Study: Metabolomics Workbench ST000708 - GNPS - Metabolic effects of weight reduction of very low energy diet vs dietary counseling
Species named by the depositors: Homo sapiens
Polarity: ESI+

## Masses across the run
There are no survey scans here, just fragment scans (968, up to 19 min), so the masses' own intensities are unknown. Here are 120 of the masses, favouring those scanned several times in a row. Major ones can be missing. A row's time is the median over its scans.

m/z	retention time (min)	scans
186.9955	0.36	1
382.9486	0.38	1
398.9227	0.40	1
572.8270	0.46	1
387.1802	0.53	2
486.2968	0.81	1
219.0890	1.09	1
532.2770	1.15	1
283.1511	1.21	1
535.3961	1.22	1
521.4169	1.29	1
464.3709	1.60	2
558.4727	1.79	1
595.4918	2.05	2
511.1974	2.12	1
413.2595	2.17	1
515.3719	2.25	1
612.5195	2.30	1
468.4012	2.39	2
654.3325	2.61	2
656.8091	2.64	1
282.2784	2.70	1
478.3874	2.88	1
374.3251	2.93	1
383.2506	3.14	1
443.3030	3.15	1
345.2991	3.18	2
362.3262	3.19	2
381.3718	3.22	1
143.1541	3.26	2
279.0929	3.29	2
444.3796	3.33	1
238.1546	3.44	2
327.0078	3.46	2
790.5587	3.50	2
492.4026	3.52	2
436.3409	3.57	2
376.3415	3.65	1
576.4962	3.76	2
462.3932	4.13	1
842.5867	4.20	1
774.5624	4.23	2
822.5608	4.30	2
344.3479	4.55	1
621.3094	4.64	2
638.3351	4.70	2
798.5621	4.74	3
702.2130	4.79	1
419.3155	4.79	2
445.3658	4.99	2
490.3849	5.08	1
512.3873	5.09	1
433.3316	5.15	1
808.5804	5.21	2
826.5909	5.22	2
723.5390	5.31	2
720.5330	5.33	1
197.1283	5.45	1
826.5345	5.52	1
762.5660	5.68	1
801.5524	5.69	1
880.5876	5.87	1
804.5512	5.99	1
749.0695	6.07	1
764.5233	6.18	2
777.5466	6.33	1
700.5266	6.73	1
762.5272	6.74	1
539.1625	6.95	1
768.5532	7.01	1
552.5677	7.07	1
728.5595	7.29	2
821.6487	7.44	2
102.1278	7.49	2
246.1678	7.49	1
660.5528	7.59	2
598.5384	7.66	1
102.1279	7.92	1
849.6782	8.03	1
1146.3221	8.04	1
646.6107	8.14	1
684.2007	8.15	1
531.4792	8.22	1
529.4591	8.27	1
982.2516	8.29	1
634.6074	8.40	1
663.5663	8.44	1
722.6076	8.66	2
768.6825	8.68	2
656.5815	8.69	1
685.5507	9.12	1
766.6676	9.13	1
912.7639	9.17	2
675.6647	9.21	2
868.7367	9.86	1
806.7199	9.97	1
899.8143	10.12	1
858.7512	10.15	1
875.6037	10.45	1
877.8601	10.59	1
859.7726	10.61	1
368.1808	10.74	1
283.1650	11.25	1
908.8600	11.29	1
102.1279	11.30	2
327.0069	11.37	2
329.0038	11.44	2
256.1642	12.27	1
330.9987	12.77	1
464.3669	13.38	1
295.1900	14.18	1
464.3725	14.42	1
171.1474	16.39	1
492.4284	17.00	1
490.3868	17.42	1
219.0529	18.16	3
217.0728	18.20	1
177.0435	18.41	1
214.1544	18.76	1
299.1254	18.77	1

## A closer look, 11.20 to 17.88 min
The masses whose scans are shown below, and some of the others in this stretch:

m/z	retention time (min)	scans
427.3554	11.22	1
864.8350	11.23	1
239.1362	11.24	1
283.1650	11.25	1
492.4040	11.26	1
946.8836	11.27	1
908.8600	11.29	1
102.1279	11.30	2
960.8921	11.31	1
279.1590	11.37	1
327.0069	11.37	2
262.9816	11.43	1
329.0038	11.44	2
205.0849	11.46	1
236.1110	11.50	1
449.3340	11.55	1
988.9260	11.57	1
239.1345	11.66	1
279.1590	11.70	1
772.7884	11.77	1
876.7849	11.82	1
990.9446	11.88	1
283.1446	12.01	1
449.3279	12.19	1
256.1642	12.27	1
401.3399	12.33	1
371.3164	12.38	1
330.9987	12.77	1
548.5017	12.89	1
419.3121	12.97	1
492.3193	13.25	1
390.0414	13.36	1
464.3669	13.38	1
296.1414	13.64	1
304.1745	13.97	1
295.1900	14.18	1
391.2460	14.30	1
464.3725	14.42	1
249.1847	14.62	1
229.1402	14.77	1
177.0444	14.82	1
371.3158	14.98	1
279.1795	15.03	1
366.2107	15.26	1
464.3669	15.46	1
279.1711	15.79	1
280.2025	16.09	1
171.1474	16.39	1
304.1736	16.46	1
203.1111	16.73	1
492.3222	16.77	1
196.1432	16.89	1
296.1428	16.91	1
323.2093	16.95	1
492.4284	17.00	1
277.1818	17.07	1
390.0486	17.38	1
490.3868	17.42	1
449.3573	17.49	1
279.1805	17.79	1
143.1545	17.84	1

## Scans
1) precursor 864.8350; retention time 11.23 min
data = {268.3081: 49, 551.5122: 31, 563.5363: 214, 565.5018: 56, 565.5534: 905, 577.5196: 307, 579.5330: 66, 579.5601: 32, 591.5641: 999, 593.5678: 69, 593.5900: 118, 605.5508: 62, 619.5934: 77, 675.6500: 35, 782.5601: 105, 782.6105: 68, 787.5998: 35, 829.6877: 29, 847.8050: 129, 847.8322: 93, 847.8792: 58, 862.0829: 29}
Ion formula probably C55H110NO5+. This ion alone may not settle the call.

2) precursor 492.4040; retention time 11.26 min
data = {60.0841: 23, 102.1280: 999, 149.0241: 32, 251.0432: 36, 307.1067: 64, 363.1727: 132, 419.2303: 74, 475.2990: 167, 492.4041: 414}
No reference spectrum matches. Ranked ion formulas (unconfirmed): C30H54NO4+ 0.26. Low-mass fragments fit 102.1280 C6H16N+.

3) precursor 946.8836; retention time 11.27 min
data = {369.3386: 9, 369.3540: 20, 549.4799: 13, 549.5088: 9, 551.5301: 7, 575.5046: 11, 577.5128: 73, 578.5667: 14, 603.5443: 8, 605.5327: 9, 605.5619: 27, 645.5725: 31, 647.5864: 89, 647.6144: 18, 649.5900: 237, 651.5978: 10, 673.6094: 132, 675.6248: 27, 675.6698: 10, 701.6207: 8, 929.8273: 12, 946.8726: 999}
Ion formula probably C60H116NO6+. A better scan would help confirm this.

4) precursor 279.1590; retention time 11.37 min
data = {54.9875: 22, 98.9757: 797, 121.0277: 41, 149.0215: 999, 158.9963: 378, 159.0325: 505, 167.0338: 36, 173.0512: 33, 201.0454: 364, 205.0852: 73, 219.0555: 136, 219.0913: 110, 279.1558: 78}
Probably not a sample metabolite as such: calcium adduct ion, CaC10H27N2O4+. (p = 0.73)

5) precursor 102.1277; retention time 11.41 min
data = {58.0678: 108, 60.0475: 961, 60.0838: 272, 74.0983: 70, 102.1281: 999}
Ion formula probably C6H16N+. Much of the strong signal is not assigned to this ion.

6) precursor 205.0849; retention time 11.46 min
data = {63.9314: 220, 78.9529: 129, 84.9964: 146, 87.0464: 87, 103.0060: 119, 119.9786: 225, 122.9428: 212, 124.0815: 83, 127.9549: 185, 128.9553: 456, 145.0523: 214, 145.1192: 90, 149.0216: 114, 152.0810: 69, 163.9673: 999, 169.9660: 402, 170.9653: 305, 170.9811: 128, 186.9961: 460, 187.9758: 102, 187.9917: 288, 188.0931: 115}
Reads as inorganic or metal-containing ion. A better scan would help confirm this. (p = 0.75)

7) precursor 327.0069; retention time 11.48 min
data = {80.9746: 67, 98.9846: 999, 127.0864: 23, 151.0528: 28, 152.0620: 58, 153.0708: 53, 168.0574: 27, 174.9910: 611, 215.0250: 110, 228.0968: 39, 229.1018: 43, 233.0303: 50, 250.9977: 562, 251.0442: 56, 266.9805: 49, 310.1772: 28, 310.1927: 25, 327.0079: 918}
Ion formula probably C9H19Cl3O4P+. A better scan would help confirm this.

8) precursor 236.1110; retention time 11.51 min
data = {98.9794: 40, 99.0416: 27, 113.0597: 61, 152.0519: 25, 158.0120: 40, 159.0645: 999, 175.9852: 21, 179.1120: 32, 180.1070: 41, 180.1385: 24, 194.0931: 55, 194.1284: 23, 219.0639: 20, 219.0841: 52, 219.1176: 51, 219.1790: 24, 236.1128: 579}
Likely triacetin, CC(=O)OCC(COC(C)=O)OC(C)=O or a close isomer (C9H14O6, [M+NH4]+). (p = 0.78).
Peak assignments:
  113.0597 = C6H9O2+ (C3H9NO4 lost)
  159.0645 = C7H11O4+ (C2H7NO2 lost)
  236.1128 = C9H18NO6+ precursor
Chance of each structure for C9H14O6 [M+NH4]+:
  triacetin, CC(=O)OCC(COC(C)=O)OC(C)=O: 0.39
  not listed: 0.61

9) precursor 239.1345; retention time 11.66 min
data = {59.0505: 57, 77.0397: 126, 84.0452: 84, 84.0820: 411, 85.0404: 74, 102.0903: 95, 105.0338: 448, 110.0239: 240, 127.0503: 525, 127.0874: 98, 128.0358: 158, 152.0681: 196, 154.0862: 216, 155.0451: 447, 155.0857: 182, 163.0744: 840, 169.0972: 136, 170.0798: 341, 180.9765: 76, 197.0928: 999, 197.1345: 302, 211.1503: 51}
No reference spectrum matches. Formula: undetermined.

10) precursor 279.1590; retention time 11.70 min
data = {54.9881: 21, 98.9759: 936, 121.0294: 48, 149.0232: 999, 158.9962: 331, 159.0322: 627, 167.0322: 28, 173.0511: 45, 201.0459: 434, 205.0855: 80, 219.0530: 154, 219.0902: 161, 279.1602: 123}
Probably not a sample metabolite as such: calcium adduct ion, CaC10H27N2O4+. (p = 0.73)

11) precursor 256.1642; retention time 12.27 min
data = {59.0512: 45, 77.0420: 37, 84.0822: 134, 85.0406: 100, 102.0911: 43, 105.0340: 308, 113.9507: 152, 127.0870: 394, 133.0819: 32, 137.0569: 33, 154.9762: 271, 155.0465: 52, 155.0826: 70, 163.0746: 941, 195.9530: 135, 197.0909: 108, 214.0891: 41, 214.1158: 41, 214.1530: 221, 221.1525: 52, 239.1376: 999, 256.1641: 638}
Ion formula probably C12H22N3O3+. (p = 0.87).
Peak assignments:
  102.0911 = C5H12NO+ (C7H10N2O2 lost)
  105.0340 = C7H5O+
  127.0870 = C6H11N2O+ (C6H11NO2 lost)
  163.0746 = C10H11O2+
  197.0909 = C9H13N2O3+ (C3H9N lost)
  239.1376 = C12H19N2O3+ (NH3 lost)
  256.1641 = C12H22N3O3+ precursor

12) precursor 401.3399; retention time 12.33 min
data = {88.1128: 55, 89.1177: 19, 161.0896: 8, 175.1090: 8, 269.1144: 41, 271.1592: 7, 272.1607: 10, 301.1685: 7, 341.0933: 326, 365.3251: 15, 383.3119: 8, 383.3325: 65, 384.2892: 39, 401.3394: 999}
Ion formula probably C27H45O2+. This spectrum alone may not be enough to confirm it.

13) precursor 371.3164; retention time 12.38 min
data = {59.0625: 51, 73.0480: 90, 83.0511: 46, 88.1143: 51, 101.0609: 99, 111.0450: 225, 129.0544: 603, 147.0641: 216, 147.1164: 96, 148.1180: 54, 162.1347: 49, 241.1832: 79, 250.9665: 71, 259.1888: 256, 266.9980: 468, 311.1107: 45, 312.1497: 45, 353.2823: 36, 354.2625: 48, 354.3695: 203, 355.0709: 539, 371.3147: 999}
Likely formula C22H42O4 ([M+H]+, ion C22H43O4+).

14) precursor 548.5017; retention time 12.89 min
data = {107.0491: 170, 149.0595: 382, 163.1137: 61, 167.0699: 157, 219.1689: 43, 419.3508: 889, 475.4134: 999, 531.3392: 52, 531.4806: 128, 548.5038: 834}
Likely Irganox 1076, CCCCCCCCCCCCCCCCCCOC(=O)CCc1cc(C(C)(C)C)c(O)c(C(C)(C)C)c1 or a close isomer (C35H62O3, [M+NH4]+). (p = 0.87). Class: Fatty Acyls.
Peak assignments:
  107.0491 = C7H7O+
  149.0595 = C9H9O2+
  167.0699 = C9H11O3+
  419.3508 = C27H47O3+ (C8H19N lost)
  475.4134 = C31H55O3+ (C4H11N lost)
  548.5038 = C35H66NO3+ precursor
Chance of each structure for C35H62O3 [M+NH4]+:
  Irganox 1076, CCCCCCCCCCCCCCCCCCOC(=O)CCc1cc(C(C)(C)C)c(O)c(C(C)(C)C)c1: 0.39
  octadecyl 3-(2,3-ditert-butyl-4-hydroxyphenyl)propanoate, CCCCCCCCCCCCCCCCCCOC(=O)CCc1ccc(O)c(C(C)(C)C)c1C(C)(C)C: 0.03
  not listed: 0.58

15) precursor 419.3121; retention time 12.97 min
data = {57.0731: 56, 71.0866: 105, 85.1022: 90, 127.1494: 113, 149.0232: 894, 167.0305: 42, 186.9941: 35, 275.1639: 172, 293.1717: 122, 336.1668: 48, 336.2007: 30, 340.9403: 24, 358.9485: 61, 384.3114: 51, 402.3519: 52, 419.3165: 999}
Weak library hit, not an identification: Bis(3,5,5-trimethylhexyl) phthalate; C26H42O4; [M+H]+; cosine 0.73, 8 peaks. Formula: undetermined.

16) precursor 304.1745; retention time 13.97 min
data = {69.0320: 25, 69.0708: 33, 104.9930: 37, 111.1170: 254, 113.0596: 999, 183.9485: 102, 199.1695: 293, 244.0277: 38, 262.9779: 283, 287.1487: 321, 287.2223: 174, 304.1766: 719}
[M+NH4]+ of C14H22O6; a weak lead is C=C(C)C(=O)OCCOCCOCCOC(=O)C(=C)C or something close to it. (p = 0.51).
Peak assignments:
  111.1170 = C8H15+ (C6H11NO6 lost)
  113.0596 = C6H9O2+ (C8H17NO4 lost)
  199.1695 = C12H23O2+ (C2H3NO4 lost)
  287.1487 = C14H23O6+ (NH3 lost)
  304.1766 = C14H26NO6+ precursor
Chance of each structure for C14H22O6 [M+NH4]+:
  C=C(C)C(=O)OCCOCCOCCOC(=O)C(=C)C: 0.38
  not listed: 0.62

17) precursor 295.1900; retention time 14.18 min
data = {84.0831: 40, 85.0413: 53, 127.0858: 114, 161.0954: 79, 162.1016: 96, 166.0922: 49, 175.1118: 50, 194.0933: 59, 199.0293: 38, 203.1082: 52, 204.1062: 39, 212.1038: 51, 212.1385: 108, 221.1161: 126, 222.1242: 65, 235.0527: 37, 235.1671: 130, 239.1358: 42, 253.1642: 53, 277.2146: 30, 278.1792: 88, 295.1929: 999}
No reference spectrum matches. Formula: undetermined. Low-mass fragments fit 162.1016 C9H12N3+.

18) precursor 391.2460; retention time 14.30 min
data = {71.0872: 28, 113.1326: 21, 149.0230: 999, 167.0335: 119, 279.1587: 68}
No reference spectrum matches. Ranked ion formulas (unconfirmed): C23H35O5+ 0.44.

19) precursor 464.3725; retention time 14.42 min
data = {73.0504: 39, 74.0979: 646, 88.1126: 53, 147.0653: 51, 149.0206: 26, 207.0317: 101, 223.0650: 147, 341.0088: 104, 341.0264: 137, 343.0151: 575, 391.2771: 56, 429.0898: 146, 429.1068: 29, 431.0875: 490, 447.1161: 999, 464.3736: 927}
Ion formula probably C28H50NO4+. A better scan would help confirm this.

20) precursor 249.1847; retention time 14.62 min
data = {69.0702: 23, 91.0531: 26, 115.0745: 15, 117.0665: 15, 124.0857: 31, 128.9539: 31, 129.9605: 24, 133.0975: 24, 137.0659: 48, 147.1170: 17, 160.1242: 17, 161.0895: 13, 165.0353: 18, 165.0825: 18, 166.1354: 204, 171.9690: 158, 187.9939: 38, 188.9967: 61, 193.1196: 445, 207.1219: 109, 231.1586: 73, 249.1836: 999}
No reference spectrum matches. Formula: undetermined. Low-mass fragments fit 91.0531 C7H7+, 69.0702 C5H9+.

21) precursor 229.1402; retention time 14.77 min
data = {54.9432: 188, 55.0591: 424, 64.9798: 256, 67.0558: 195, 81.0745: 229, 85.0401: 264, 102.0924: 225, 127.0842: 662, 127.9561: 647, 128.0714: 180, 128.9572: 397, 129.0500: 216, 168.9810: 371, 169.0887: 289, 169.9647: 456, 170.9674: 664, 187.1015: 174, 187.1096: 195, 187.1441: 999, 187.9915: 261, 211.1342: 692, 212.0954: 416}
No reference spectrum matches. Formula: undetermined.

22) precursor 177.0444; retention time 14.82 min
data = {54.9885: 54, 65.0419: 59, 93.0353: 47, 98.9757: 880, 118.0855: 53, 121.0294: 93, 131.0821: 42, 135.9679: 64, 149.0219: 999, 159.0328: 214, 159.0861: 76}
Probably not a sample metabolite as such: calcium adduct ion, CaC5H13O4+. (p = 0.81)

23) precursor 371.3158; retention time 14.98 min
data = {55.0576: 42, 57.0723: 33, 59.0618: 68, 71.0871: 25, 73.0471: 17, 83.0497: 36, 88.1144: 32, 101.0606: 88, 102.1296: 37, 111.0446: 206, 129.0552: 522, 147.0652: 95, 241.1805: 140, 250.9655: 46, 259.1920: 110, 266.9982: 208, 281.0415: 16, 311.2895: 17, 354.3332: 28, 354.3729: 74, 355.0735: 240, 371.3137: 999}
Likely formula C22H42O4 ([M+H]+, ion C22H43O4+). (p = 0.97). Class: Fatty Acyls.
Peak assignments:
  83.0497 = C5H7O+
  111.0446 = C6H7O2+
  129.0552 = C6H9O3+
  147.0652 = C6H11O4+
  241.1805 = C14H25O3+ (C8H18O lost)
  371.3137 = C22H43O4+ precursor

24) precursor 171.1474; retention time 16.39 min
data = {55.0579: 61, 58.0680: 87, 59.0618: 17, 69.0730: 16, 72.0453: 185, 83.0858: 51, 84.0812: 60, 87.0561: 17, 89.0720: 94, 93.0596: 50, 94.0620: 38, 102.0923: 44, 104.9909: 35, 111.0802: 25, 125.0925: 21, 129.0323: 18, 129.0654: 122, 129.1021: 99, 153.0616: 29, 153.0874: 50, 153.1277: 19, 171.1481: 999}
Likely formula C9H18N2O ([M+H]+, ion C9H19N2O+).

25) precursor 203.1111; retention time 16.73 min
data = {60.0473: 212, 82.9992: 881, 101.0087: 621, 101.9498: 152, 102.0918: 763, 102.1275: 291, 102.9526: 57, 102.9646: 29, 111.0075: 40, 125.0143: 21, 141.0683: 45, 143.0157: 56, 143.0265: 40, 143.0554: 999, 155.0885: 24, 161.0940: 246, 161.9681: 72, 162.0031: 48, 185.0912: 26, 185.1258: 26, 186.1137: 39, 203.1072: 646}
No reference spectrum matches. Formula: undetermined.

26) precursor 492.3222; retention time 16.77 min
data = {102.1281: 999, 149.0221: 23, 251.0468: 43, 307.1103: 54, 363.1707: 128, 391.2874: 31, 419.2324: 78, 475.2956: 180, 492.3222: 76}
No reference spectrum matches. Ranked ion formulas (unconfirmed): C28H47NO4P+ 0.70; C30H42N3O3+ 0.23. Assuming C28H47NO4P+: fragments: 475.2956 C28H44O4P+, 419.2324 C24H36O4P+, 363.1707 C20H28O4P+, 307.1103 C16H20O4P+, 251.0468 C12H12O4P+. Losses from the precursor: NH3 to 475.2956.

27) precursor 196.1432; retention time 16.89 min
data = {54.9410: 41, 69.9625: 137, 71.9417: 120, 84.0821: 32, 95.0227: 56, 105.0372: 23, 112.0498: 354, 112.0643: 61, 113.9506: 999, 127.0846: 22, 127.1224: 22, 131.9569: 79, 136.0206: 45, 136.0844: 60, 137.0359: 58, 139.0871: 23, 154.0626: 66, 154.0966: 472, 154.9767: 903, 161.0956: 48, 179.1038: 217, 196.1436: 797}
Ion formula probably C10H18N3O+. This ion alone may not settle the call. Much of the strong signal is not assigned to this ion.

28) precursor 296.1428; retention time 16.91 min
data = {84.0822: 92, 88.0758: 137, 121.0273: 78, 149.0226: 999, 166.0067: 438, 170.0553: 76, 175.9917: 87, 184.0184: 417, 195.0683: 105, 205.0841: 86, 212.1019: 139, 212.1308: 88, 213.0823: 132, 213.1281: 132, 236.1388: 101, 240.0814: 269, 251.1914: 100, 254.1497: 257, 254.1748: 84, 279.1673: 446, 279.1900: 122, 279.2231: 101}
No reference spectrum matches. Formula: undetermined. Losses from the precursor: C4H8 to 240.0814. Low-mass fragments fit 88.0758 C4H10NO+.

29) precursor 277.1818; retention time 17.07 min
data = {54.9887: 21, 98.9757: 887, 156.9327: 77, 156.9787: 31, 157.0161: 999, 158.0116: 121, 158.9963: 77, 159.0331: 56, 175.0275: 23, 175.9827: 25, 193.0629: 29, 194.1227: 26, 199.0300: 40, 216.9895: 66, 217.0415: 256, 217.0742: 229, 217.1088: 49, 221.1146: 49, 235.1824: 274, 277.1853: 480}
Probably not a sample metabolite as such: calcium adduct ion, CaC11H29N2O3+. (p = 0.70)

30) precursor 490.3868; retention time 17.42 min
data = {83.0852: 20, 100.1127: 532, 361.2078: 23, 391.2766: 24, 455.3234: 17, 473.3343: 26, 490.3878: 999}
Ion formula probably C30H52NO4+. (p = 0.66).
Peak assignments:
  100.1127 = C6H14N+
  490.3878 = C30H52NO4+ precursor

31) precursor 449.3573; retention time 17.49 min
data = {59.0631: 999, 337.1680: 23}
Ion formula probably C26H50NaO4+. This ion alone may not settle the call.

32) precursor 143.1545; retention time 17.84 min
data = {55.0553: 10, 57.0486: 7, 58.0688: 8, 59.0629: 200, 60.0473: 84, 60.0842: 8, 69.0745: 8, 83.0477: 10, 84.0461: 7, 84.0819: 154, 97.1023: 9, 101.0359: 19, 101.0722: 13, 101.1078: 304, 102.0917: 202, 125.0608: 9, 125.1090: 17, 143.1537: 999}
Ion formula probably C8H19N2+. This spectrum alone may not be enough to confirm it.

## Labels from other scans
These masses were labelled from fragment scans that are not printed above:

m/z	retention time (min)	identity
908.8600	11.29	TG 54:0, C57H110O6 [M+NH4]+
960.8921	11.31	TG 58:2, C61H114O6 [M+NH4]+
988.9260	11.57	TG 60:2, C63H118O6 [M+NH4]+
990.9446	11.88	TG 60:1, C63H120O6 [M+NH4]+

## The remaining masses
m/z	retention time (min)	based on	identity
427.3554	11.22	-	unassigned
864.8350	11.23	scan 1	tentatively C55H110NO5+
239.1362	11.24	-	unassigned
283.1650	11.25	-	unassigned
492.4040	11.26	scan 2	unassigned
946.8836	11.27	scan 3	tentatively C60H116NO6+
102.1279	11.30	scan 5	tentatively C6H16N+ (the spectrum may be mixed)
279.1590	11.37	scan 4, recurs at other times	probably a calcium adduct ion (perhaps background, or a peak's tail)
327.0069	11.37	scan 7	tentatively C9H19Cl3O4P+
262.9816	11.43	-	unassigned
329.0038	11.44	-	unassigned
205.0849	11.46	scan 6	probably an inorganic or metal-containing ion
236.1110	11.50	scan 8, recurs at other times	likely triacetin or an isomer, C9H14O6 [M+NH4]+ (perhaps background, or a peak's tail)
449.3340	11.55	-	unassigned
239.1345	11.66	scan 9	unassigned
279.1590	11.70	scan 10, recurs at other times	probably a calcium adduct ion (perhaps background, or a peak's tail)
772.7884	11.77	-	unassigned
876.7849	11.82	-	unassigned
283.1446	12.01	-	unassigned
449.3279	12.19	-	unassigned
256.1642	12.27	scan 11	tentatively C12H22N3O3+
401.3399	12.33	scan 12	tentatively C27H45O2+
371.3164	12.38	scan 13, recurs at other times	probably C22H42O4 [M+H]+ (perhaps background, or a peak's tail)
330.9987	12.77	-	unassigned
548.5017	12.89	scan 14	likely Irganox 1076 or an isomer, C35H62O3 [M+NH4]+, usually a lab contaminant
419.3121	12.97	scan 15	unassigned
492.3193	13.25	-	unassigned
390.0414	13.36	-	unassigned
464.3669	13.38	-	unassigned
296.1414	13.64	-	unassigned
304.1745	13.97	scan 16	tentatively C=C(C)C(=O)OCCOCCOCCOC(=O)C(=C)C or an isomer, C14H22O6 [M+NH4]+, usually a lab contaminant
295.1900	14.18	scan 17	unassigned
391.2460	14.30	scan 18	unassigned
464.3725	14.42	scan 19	tentatively C28H50NO4+
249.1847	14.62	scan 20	unassigned
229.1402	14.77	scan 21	unassigned
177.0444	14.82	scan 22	probably a calcium adduct ion
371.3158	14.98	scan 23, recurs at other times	probably C22H42O4 [M+H]+ (perhaps background, or a peak's tail)
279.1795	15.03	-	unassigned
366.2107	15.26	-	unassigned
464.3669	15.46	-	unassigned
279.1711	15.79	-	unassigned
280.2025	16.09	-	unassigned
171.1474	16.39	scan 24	probably C9H18N2O [M+H]+
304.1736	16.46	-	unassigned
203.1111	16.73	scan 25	unassigned
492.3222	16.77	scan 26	unassigned
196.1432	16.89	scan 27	tentatively C10H18N3O+ (the spectrum may be mixed)
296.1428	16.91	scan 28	unassigned
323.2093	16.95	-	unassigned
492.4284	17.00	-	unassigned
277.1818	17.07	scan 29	probably a calcium adduct ion
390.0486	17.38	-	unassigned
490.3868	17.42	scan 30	tentatively C30H52NO4+
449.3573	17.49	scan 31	tentatively C26H50NaO4+
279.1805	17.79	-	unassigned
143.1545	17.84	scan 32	tentatively C8H19N2+